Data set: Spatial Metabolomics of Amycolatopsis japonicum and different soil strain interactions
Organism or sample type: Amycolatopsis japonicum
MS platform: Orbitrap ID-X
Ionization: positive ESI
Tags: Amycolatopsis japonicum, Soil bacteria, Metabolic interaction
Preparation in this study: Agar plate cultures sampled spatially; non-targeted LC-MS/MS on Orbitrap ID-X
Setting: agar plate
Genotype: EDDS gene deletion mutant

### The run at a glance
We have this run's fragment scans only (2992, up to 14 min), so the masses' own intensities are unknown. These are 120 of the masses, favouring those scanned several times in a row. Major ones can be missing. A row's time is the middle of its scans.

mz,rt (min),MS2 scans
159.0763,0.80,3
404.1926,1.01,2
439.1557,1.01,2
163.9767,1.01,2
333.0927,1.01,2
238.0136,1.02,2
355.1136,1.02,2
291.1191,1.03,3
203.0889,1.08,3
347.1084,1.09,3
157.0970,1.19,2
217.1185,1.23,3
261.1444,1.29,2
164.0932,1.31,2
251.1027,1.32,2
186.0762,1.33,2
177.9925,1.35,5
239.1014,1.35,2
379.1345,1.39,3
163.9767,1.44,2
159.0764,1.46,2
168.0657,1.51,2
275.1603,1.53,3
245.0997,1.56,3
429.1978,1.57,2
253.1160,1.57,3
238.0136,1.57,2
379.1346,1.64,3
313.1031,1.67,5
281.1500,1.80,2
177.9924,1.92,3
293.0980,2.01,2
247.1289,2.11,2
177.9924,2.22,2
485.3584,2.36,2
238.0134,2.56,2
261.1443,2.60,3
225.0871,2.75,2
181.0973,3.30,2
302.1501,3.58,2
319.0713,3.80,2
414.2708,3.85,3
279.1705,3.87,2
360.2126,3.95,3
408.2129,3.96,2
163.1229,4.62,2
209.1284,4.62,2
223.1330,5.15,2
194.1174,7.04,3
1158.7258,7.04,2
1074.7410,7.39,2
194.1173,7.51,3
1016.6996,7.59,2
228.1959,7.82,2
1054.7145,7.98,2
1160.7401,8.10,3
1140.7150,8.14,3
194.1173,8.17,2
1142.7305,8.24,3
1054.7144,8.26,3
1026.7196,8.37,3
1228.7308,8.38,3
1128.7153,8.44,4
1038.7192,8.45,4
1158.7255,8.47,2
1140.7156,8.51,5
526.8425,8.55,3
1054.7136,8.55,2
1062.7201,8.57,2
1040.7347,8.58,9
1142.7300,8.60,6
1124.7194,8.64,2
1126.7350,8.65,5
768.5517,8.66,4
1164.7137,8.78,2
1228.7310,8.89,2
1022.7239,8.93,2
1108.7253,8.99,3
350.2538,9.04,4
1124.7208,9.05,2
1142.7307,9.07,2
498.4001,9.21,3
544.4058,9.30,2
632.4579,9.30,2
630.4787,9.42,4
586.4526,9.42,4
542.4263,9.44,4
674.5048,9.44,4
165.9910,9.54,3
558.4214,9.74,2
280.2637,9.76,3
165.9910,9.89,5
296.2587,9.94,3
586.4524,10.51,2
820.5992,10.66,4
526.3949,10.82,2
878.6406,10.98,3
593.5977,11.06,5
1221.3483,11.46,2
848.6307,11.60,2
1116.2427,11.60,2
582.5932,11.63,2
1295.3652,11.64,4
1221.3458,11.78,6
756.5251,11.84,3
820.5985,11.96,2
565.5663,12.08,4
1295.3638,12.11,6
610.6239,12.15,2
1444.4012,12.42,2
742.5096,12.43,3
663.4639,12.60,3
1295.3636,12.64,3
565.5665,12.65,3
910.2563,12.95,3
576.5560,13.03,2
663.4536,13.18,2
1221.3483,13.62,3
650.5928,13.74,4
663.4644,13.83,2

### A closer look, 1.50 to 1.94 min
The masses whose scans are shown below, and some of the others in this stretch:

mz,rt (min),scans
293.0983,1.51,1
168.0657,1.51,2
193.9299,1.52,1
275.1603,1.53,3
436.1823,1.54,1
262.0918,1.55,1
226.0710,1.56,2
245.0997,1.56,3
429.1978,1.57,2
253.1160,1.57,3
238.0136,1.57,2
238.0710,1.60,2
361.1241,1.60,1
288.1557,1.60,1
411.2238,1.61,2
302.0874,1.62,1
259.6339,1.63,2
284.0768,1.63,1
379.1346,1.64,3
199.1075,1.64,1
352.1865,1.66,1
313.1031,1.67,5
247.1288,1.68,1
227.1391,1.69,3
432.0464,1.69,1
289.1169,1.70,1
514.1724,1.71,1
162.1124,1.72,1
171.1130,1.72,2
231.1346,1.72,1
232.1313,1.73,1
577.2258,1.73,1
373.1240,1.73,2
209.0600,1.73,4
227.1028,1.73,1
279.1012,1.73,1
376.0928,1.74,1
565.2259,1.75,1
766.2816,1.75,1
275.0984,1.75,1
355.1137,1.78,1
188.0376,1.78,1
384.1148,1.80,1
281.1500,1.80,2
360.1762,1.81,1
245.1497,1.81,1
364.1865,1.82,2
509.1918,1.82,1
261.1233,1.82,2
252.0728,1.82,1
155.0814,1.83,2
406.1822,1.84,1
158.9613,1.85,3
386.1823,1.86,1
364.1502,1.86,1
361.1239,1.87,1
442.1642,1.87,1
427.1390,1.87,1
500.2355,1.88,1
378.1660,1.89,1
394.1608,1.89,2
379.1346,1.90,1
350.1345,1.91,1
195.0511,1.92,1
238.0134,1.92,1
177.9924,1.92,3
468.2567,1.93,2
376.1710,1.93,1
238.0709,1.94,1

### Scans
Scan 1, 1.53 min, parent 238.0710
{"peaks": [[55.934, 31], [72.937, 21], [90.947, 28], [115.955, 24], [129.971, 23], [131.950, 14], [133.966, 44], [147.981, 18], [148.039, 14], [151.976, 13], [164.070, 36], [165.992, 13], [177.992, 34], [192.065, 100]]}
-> Tentative composition C11H12NO5+. This ion alone may not settle the call. Much of the strong signal is not assigned to this ion.

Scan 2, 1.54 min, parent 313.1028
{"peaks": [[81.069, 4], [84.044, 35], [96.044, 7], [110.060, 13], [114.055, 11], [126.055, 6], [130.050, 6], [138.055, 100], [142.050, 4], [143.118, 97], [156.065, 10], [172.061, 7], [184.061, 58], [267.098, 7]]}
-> Ion formula C13H17N2O7+; adduct and structure open. Estimated probability 0.99. Likely class: Carboxylic acids and derivatives.
Annotated peaks:
81.069 = C6H9+
84.044 = C4H6NO+
96.044 = C5H6NO+
110.060 = C6H8NO+
114.055 = C5H8NO2+
126.055 = C6H8NO2+
130.050 = C5H8NO3+
138.055 = C7H8NO2+
142.050 = C6H8NO3+
156.065 = C7H10NO3+
172.061 = C7H10NO4+
184.061 = C8H10NO4+

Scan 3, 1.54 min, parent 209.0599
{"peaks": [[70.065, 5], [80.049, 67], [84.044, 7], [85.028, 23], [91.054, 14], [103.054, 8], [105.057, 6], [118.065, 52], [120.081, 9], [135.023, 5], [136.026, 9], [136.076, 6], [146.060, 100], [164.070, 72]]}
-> Fragments with one fitting formula: 136.076 C8H10NO+, 120.081 C8H10N+, 118.065 C8H8N+, 103.054 C8H7+, 85.028 C4H5O2+, 84.044 C4H6NO+, 80.049 C5H6N+, 70.065 C4H8N+.

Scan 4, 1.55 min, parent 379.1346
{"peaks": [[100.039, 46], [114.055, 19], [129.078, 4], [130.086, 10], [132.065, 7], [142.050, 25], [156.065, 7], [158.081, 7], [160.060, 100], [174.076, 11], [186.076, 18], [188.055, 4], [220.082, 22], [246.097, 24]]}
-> C14H23N2O10+; most likely C14H22N2O10 as [M+H]+. No structure assigned. Estimated probability 0.98. Likely class: Carboxylic acids and derivatives.
Annotated peaks:
100.039 = C4H6NO2+
114.055 = C5H8NO2+
130.086 = C6H12NO2+
132.065 = C5H10NO3+
142.050 = C6H8NO3+
156.065 = C7H10NO3+
158.081 = C7H12NO3+
160.060 = C6H10NO4+
174.076 = C7H12NO4+
186.076 = C8H12NO4+
188.055 = C7H10NO5+
220.082 = C8H14NO6+
246.097 = C10H16NO6+

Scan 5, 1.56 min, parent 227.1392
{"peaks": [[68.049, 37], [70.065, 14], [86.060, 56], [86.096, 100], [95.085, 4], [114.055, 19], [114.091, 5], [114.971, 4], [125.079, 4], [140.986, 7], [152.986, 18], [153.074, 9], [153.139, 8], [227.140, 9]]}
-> Level 3: C11H18N2O3 | [M+H]+ | cyclo(L-Leu-L-4-Hyp) or isomer | CC(C)CC1NC(=O)C2CC(O)CN2C1=O. Class: Organic acids and derivatives / Carboxylic acids and derivatives.
Annotated peaks:
68.049 = C4H6N+
70.065 = C4H8N+
86.060 = C4H8NO+
86.096 = C5H12N+
114.055 = C5H8NO2+
114.091 = C6H12NO+
153.139 = C9H17N2+
227.140 = C11H19N2O3+ (precursor)

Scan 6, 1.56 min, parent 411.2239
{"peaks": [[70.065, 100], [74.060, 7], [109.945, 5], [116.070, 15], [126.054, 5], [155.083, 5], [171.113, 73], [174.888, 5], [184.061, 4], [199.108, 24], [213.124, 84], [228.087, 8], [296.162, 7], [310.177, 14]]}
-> C19H31N4O6+; most likely C19H30N4O6 as [M+H]+. No structure assigned. Estimated probability 0.99. Likely class: Polypeptides.
Annotated peaks:
70.065 = C4H8N+
74.060 = C3H8NO+
116.070 = C5H10NO2+
126.054 = C6H8NO2+
171.113 = C8H15N2O2+
184.061 = C8H10NO4+
199.108 = C9H15N2O3+
213.124 = C10H17N2O3+
228.087 = C10H14NO5+
310.177 = C17H26O5+•
Possible structures for C19H30N4O6 [M+H]+ (probability):
CC(O)C(N)C(=O)N1CCCC1C(=O)N1CCCC1C(=O)N1CCCC1C(=O)O (in silico), p=0.22
something else, p=0.78

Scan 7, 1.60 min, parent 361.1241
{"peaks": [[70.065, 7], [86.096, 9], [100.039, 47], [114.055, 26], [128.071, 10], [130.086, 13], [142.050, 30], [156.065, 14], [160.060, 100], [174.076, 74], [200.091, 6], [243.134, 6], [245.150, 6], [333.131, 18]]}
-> Appears at about the same time as scan 4, and the two masses fit one molecule, C14H22N2O10, as [M+H]+ there and [M+H-H2O]+ here. The ion is then C14H21N2O9+.
Annotated peaks:
70.065 = C4H8N+
86.096 = C5H12N+
100.039 = C4H6NO2+
114.055 = C5H8NO2+
128.071 = C6H10NO2+
130.086 = C6H12NO2+
142.050 = C6H8NO3+
156.065 = C7H10NO3+
160.060 = C6H10NO4+
174.076 = C7H12NO4+
200.091 = C9H14NO4+
243.134 = C11H19N2O4+
245.150 = C11H21N2O4+

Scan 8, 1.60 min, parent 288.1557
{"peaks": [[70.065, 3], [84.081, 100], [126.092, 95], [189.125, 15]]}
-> C12H22N3O5+; most likely C12H21N3O5 as [M+H]+. No structure assigned. A better scan would help confirm this. Estimated probability 0.78.
Annotated peaks:
84.081 = C5H10N+
126.092 = C7H12NO+

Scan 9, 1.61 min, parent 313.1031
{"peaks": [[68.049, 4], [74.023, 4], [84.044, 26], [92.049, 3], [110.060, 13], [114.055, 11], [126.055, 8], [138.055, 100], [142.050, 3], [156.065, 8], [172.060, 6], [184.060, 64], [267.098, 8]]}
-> Ion formula C13H17N2O7+; adduct and structure open. Estimated probability 0.99. Likely class: Carboxylic acids and derivatives.
Annotated peaks:
68.049 = C4H6N+
74.023 = C2H4NO2+
84.044 = C4H6NO+
110.060 = C6H8NO+
114.055 = C5H8NO2+
126.055 = C6H8NO2+
138.055 = C7H8NO2+
156.065 = C7H10NO3+
172.060 = C7H10NO4+
184.060 = C8H10NO4+
267.098 = C12H15N2O5+

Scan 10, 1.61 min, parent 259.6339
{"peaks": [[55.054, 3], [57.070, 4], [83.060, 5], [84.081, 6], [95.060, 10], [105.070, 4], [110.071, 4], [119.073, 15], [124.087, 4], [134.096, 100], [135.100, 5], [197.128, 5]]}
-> Unassigned.

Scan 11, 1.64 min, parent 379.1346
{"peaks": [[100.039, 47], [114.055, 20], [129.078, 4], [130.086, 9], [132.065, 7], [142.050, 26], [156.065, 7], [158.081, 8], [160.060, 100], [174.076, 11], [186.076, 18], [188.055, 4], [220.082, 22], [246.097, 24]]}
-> C14H23N2O10+; most likely C14H22N2O10 as [M+H]+. No structure assigned. Estimated probability 0.98. Likely class: Carboxylic acids and derivatives.
Annotated peaks:
100.039 = C4H6NO2+
114.055 = C5H8NO2+
130.086 = C6H12NO2+
132.065 = C5H10NO3+
142.050 = C6H8NO3+
156.065 = C7H10NO3+
158.081 = C7H12NO3+
160.060 = C6H10NO4+
174.076 = C7H12NO4+
186.076 = C8H12NO4+
220.082 = C8H14NO6+
246.097 = C10H16NO6+

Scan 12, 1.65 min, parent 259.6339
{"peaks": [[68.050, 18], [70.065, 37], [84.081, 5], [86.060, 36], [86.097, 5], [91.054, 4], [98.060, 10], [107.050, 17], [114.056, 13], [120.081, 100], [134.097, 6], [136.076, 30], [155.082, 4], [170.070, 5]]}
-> Unknown.

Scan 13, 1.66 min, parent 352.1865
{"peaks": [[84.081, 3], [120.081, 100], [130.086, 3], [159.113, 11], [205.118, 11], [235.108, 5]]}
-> Likely Phe-Ser-Val, CC(C)C(NC(=O)C(CO)NC(=O)C(N)Cc1ccccc1)C(=O)O or a close isomer (C17H25N3O5, [M+H]+). Estimated probability 0.72. Likely class: Carboxylic acids and derivatives.
Annotated peaks:
120.081 = C8H10N+
159.113 = C7H15N2O2+
205.118 = C8H17N2O4+
235.108 = C12H15N2O3+

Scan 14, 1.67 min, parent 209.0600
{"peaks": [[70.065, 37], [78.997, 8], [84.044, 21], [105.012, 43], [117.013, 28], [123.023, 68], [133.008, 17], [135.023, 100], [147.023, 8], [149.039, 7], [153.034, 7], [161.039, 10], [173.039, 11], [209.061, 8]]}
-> Neutral losses: 2 H2O to 173.039. Fragments with one fitting formula: 84.044 C4H6NO+, 70.065 C4H8N+.

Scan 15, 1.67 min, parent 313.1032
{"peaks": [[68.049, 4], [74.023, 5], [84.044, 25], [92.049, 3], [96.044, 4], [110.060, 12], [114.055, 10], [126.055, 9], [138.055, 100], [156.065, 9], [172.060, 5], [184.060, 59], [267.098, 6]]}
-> Ion formula C13H17N2O7+; adduct and structure open. Estimated probability 0.99. Likely class: Carboxylic acids and derivatives.
Annotated peaks:
74.023 = C2H4NO2+
84.044 = C4H6NO+
96.044 = C5H6NO+
110.060 = C6H8NO+
114.055 = C5H8NO2+
126.055 = C6H8NO2+
138.055 = C7H8NO2+
156.065 = C7H10NO3+
172.060 = C7H10NO4+
184.060 = C8H10NO4+
267.098 = C12H15N2O5+

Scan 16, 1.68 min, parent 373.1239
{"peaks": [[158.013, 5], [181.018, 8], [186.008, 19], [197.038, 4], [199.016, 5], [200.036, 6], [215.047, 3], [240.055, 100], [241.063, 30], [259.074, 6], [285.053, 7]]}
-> Tentative composition C15H21N2O9+. A better scan would help confirm this. Much of the strong signal is not assigned to this ion.

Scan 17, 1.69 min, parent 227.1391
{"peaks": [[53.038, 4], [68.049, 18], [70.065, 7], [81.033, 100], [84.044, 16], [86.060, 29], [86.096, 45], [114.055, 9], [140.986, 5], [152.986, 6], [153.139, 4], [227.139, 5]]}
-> C11H19N2O3+; most likely C11H18N2O3 as [M+H]+. No structure assigned. Estimated probability 0.99. Likely class: Carboxylic acids and derivatives.
Annotated peaks:
68.049 = C4H6N+
70.065 = C4H8N+
81.033 = C5H5O+
84.044 = C4H6NO+
86.060 = C4H8NO+
86.096 = C5H12N+
114.055 = C5H8NO2+
227.139 = C11H19N2O3+ (precursor)
Possible structures for C11H18N2O3 [M+H]+ (probability):
CC(C)CC1NC(=O)C2C(O)CCN2C1=O, p=0.13
cyclo(L-Leu-L-4-Hyp), CC(C)CC1NC(=O)C2CC(O)CN2C1=O, p=0.03
something else, p=0.84

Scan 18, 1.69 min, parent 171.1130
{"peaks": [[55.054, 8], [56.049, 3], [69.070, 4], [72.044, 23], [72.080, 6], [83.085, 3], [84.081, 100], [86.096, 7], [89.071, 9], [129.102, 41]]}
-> C8H15N2O2+; most likely C8H14N2O2 as [M+H]+. No structure assigned. Estimated probability 0.82.
Annotated peaks:
55.054 = C4H7+
72.044 = C3H6NO+
72.080 = C4H10N+
84.081 = C5H10N+
86.096 = C5H12N+
89.071 = C3H9N2O+
129.102 = C6H13N2O+

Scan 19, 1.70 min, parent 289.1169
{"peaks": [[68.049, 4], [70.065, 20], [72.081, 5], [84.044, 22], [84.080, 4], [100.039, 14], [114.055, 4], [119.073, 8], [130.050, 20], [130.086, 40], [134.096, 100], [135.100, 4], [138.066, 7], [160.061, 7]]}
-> Fragments with one fitting formula: 138.066 C6H8N3O+, 134.096 C9H12N+, 130.086 C6H12NO2+, 130.050 C5H8NO3+, 100.039 C4H6NO2+, 84.044 C4H6NO+, 72.081 C4H10N+, 70.065 C4H8N+.

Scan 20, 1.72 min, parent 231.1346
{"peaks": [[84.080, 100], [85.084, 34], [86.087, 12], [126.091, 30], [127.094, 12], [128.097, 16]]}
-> [M+H]+ of C10H18N2O4, probably N,N'-Diacetyl-lysine, CC(=O)NCCCCC(NC(C)=O)C(=O)O. Estimated probability 0.75.
Annotated peaks:
84.080 = C5H10N+
126.091 = C7H12NO+
Possible structures for C10H18N2O4 [M+H]+ (probability):
N,N'-Diacetyl-lysine, CC(=O)NCCCCC(NC(C)=O)C(=O)O, p=0.75
something else, p=0.25

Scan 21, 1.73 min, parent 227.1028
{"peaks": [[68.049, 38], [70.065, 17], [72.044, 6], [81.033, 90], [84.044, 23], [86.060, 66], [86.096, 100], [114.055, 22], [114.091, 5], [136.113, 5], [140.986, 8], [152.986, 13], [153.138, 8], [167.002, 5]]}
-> C10H15N2O4+; most likely C10H14N2O4 as [M+H]+. No structure assigned. Estimated probability 0.82. Likely class: Carboxylic acids and derivatives.
Annotated peaks:
68.049 = C4H6N+
70.065 = C4H8N+
72.044 = C3H6NO+
81.033 = C5H5O+
84.044 = C4H6NO+
86.060 = C4H8NO+
86.096 = C5H12N+
114.055 = C5H8NO2+
114.091 = C6H12NO+
136.113 = C9H14N+

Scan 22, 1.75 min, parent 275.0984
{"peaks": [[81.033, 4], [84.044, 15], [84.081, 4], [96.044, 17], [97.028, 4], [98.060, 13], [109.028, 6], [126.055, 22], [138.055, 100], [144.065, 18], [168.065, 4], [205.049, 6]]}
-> Comes out with scan 20, and the two masses fit one molecule, C10H18N2O4, as [M+H]+ there and [M+2Na-H]+ here. Going by this scan only: Possibly a dimer of the ion at 138.055. Formula candidates: C9H15N4O6+ 0.71. If right, neutral C9H14N4O6, [M+H]+. Assuming C9H15N4O6+: assigned product ions: 168.065 C8H10NO3+, 144.065 C6H10NO3+, 138.055 C7H8NO2+, 126.055 C6H8NO2+, 109.028 C6H5O2+, 98.060 C5H8NO+, 97.028 C5H5O2+, 96.044 C5H6NO+, 84.081 C5H10N+, 84.044 C4H6NO+.

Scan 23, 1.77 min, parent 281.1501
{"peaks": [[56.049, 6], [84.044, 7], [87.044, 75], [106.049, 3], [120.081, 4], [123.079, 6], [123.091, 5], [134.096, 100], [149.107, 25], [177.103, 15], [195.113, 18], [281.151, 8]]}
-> [M+H]+ of C14H20N2O4; a weak lead is Val-Tyr, CC(C)C(N)C(=O)NC(Cc1ccc(O)cc1)C(=O)O or something close to it. A better scan would help confirm this. Estimated probability 0.67.
Annotated peaks:
56.049 = C3H6N+
84.044 = C4H6NO+
87.044 = C4H7O2+
120.081 = C8H10N+
123.091 = C7H11N2+
134.096 = C9H12N+
149.107 = C9H13N2+
177.103 = C10H13N2O+
195.113 = C10H15N2O2+
281.151 = C14H21N2O4+ (precursor)
Possible structures for C14H20N2O4 [M+H]+ (probability):
Val-Tyr, CC(C)C(N)C(=O)NC(Cc1ccc(O)cc1)C(=O)O, p=0.41
something else, p=0.59

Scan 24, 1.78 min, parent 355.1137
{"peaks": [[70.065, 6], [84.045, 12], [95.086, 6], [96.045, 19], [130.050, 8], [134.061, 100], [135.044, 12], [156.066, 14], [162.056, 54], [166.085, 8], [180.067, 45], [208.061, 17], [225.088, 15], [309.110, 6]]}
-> Tentative composition C15H19N2O8+. This ion alone may not settle the call.

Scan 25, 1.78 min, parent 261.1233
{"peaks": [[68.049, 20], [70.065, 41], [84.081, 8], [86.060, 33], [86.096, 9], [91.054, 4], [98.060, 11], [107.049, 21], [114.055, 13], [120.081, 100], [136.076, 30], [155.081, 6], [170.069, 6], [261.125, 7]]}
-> C14H17N2O3+; most likely C14H16N2O3 as [M+H]+. No structure assigned. Estimated probability 0.94. Likely class: Carboxylic acids and derivatives.
Annotated peaks:
68.049 = C4H6N+
70.065 = C4H8N+
84.081 = C5H10N+
86.060 = C4H8NO+
86.096 = C5H12N+
98.060 = C5H8NO+
107.049 = C7H7O+
114.055 = C5H8NO2+
120.081 = C8H10N+
136.076 = C8H10NO+
155.081 = C7H11N2O2+
261.125 = C14H17N2O3+ (precursor)

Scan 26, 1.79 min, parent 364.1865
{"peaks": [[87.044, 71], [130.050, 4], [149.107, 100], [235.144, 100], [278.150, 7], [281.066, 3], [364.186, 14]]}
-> Tentative composition C18H26N3O5+. Estimated probability 0.58.
Annotated peaks:
87.044 = C4H7O2+
130.050 = C5H8NO3+
149.107 = C9H13N2+
235.144 = C13H19N2O2+
278.150 = C14H20N3O3+
364.186 = C18H26N3O5+ (precursor)

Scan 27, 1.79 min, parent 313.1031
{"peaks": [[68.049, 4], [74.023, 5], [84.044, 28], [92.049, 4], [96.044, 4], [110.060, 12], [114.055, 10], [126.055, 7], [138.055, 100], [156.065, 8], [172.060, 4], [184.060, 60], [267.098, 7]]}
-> Ion formula C13H17N2O7+; adduct and structure open. Estimated probability 0.99. Likely class: Carboxylic acids and derivatives.
Annotated peaks:
74.023 = C2H4NO2+
84.044 = C4H6NO+
92.049 = C6H6N+
96.044 = C5H6NO+
110.060 = C6H8NO+
114.055 = C5H8NO2+
126.055 = C6H8NO2+
138.055 = C7H8NO2+
156.065 = C7H10NO3+
172.060 = C7H10NO4+
184.060 = C8H10NO4+
267.098 = C12H15N2O5+

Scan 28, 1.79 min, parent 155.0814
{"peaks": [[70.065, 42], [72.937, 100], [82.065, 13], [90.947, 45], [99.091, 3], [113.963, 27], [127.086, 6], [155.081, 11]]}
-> Tentative composition C7H11N2O2+. Much of the strong signal is not assigned to this ion.

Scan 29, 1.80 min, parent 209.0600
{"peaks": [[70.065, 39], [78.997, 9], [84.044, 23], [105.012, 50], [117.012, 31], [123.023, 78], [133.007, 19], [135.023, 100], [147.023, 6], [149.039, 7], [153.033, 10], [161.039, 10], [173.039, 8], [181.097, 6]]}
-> Fragments with one fitting formula: 84.044 C4H6NO+, 70.065 C4H8N+.

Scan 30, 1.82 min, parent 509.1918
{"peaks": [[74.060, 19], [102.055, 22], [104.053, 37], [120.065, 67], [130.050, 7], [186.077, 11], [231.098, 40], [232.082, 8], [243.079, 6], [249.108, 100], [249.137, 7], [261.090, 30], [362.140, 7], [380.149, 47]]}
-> C19H33N4O10S+; most likely C19H32N4O10S as [M+H]+. No structure assigned. Estimated probability 0.79.
Annotated peaks:
74.060 = C3H8NO+
102.055 = C4H8NO2+
104.053 = C4H10NS+
120.065 = C4H10NO3+
130.050 = C5H8NO3+
231.098 = C9H15N2O5+
249.108 = C9H17N2O6+
249.137 = C9H21N4O2S+
Possible structures for C19H32N4O10S [M+H]+ (probability):
CSCCC(NC(=O)C(N)CCC(=O)O)C(=O)NC(CCC(=O)O)C(=O)NC(C(=O)O)C(C)O (in silico), p=0.07
CSCCC(N)C(=O)NC(CCC(=O)O)C(=O)NC(CCC(=O)O)C(=O)NC(C(=O)O)C(C)O (in silico), p=0.04
CSCCC(NC(=O)CCC(N)C(=O)O)C(=O)NC(CCC(=O)O)C(=O)NC(C(=O)O)C(C)O (in silico), p=0.03
something else, p=0.86

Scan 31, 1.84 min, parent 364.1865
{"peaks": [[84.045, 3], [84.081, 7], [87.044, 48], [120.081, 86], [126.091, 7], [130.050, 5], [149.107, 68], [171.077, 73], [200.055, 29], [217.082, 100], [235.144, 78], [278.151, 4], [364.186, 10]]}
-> Tentative composition C18H26N3O5+. Estimated probability 0.58.
Annotated peaks:
84.081 = C5H10N+
87.044 = C4H7O2+
120.081 = C8H10N+
126.091 = C7H12NO+
130.050 = C5H8NO3+
149.107 = C9H13N2+
171.077 = C7H11N2O3+
200.055 = C8H10NO5+
217.082 = C8H13N2O5+
235.144 = C13H19N2O2+
364.186 = C18H26N3O5+ (precursor)

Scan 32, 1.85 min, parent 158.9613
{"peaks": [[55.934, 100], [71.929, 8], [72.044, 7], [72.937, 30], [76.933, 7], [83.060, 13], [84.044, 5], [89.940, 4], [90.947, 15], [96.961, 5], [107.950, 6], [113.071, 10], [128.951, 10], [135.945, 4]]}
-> Reads as salt cluster ion. Estimated probability 0.80.

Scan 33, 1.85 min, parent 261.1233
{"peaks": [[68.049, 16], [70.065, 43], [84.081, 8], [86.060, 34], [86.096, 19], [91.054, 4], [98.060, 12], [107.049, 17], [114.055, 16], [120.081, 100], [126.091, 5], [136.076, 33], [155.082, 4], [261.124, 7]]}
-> C14H17N2O3+; most likely C14H16N2O3 as [M+H]+. No structure assigned. Estimated probability 0.93. Likely class: Carboxylic acids and derivatives.
Annotated peaks:
68.049 = C4H6N+
70.065 = C4H8N+
84.081 = C5H10N+
86.060 = C4H8NO+
86.096 = C5H12N+
91.054 = C7H7+
98.060 = C5H8NO+
107.049 = C7H7O+
114.055 = C5H8NO2+
120.081 = C8H10N+
126.091 = C7H12NO+
136.076 = C8H10NO+
155.082 = C7H11N2O2+
261.124 = C14H17N2O3+ (precursor)

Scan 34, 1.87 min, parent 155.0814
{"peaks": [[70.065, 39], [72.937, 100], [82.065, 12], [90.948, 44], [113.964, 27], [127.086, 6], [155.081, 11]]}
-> Tentative composition C7H11N2O2+. May be an in-source fragment. Much of the strong signal is not assigned to this ion.

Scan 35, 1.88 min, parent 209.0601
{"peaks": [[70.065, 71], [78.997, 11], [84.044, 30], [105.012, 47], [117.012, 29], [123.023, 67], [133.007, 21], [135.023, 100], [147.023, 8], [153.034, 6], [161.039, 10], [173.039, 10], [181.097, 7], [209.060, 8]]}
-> Fragments with one fitting formula: 84.044 C4H6NO+, 70.065 C4H8N+.

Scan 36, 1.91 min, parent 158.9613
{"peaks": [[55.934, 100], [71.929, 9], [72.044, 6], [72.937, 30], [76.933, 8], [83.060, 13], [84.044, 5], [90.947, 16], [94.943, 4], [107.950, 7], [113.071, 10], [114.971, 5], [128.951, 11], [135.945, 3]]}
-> Reads as salt cluster ion. Estimated probability 0.80.

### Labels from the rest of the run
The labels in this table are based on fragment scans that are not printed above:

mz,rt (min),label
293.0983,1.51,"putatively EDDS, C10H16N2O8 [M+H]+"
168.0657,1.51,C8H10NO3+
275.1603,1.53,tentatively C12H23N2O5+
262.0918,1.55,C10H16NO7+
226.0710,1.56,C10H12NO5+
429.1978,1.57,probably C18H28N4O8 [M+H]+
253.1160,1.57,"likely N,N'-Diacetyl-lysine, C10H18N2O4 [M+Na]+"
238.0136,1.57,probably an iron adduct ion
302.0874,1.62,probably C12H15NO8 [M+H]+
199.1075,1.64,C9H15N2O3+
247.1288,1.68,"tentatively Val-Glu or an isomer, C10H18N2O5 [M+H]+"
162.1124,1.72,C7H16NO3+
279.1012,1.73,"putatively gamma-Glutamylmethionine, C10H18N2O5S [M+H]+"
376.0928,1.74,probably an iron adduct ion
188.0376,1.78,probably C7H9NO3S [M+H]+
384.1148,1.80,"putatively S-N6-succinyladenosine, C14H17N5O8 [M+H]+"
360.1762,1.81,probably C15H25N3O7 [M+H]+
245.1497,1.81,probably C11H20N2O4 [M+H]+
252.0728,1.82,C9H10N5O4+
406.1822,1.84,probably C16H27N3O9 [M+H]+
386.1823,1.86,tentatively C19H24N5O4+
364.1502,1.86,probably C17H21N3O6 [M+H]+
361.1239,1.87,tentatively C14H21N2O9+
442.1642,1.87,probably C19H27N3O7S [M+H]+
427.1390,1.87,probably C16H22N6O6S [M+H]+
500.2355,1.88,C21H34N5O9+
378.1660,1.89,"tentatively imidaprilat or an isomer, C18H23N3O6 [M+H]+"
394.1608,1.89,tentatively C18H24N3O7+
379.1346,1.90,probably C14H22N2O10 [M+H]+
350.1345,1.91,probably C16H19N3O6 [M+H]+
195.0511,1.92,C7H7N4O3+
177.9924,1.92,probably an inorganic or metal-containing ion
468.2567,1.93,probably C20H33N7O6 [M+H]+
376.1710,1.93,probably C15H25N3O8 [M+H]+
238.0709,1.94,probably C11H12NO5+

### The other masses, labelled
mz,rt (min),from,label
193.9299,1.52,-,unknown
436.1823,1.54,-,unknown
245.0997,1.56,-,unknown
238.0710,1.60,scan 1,tentatively C11H12NO5+ (the spectrum may be mixed)
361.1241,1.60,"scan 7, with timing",probably [M+H-H2O]+ of the molecule that gives 379.1346 (C14H22N2O10)
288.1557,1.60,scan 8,probably C12H21N3O5 [M+H]+
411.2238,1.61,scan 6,probably C19H30N4O6 [M+H]+
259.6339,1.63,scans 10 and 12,unknown
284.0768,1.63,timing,probably [M+H-H2O]+ of the molecule that gives 302.0874 (C12H15NO8)
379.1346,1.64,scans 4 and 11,probably C14H22N2O10 [M+H]+
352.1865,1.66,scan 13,"likely Phe-Ser-Val or an isomer, C17H25N3O5 [M+H]+"
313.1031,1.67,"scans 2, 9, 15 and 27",C13H17N2O7+
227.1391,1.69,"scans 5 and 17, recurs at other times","tentatively cyclo(L-Leu-L-4-Hyp) or an isomer, C11H18N2O3 [M+H]+ (perhaps background, or a peak's tail)"
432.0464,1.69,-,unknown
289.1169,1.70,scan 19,unknown
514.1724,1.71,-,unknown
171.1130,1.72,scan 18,probably C8H14N2O2 [M+H]+
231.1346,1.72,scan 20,"likely N,N'-Diacetyl-lysine, C10H18N2O4 [M+H]+"
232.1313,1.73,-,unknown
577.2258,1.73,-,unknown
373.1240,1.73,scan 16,tentatively C15H21N2O9+ (the spectrum may be mixed)
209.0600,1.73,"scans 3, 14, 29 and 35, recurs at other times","unknown (perhaps background, or a peak's tail)"
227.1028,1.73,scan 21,probably C10H14N2O4 [M+H]+
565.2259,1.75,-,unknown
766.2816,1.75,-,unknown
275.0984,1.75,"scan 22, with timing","probably [M+2Na-H]+ of the molecule that gives 231.1346 (likely N,N'-Diacetyl-lysine)"
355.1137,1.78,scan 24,tentatively C15H19N2O8+
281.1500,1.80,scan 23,"tentatively Val-Tyr or an isomer, C14H20N2O4 [M+H]+"
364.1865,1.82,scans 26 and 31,tentatively C18H26N3O5+
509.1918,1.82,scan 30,probably C19H32N4O10S [M+H]+
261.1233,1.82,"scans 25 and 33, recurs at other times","probably C14H16N2O3 [M+H]+ (perhaps background, or a peak's tail)"
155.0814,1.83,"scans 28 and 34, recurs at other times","tentatively C7H11N2O2+ (the spectrum may be mixed) (perhaps background, or a peak's tail)"
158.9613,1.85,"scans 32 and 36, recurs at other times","probably a salt cluster ion (perhaps background, or a peak's tail)"
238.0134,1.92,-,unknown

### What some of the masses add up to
- At 1.62 min, 2 masses probably come from one molecule, C12H15NO8: 302.0874 [M+H]+ and 284.0768 [M+H-H2O]+.
- At 1.64 min, 2 masses probably come from one molecule, C14H22N2O10: 379.1346 [M+H]+ and 361.1241 [M+H-H2O]+.
- At 1.72 min, 2 masses probably come from one molecule, likely N,N'-Diacetyl-lysine (C10H18N2O4): 231.1346 [M+H]+ and 275.0984 [M+2Na-H]+.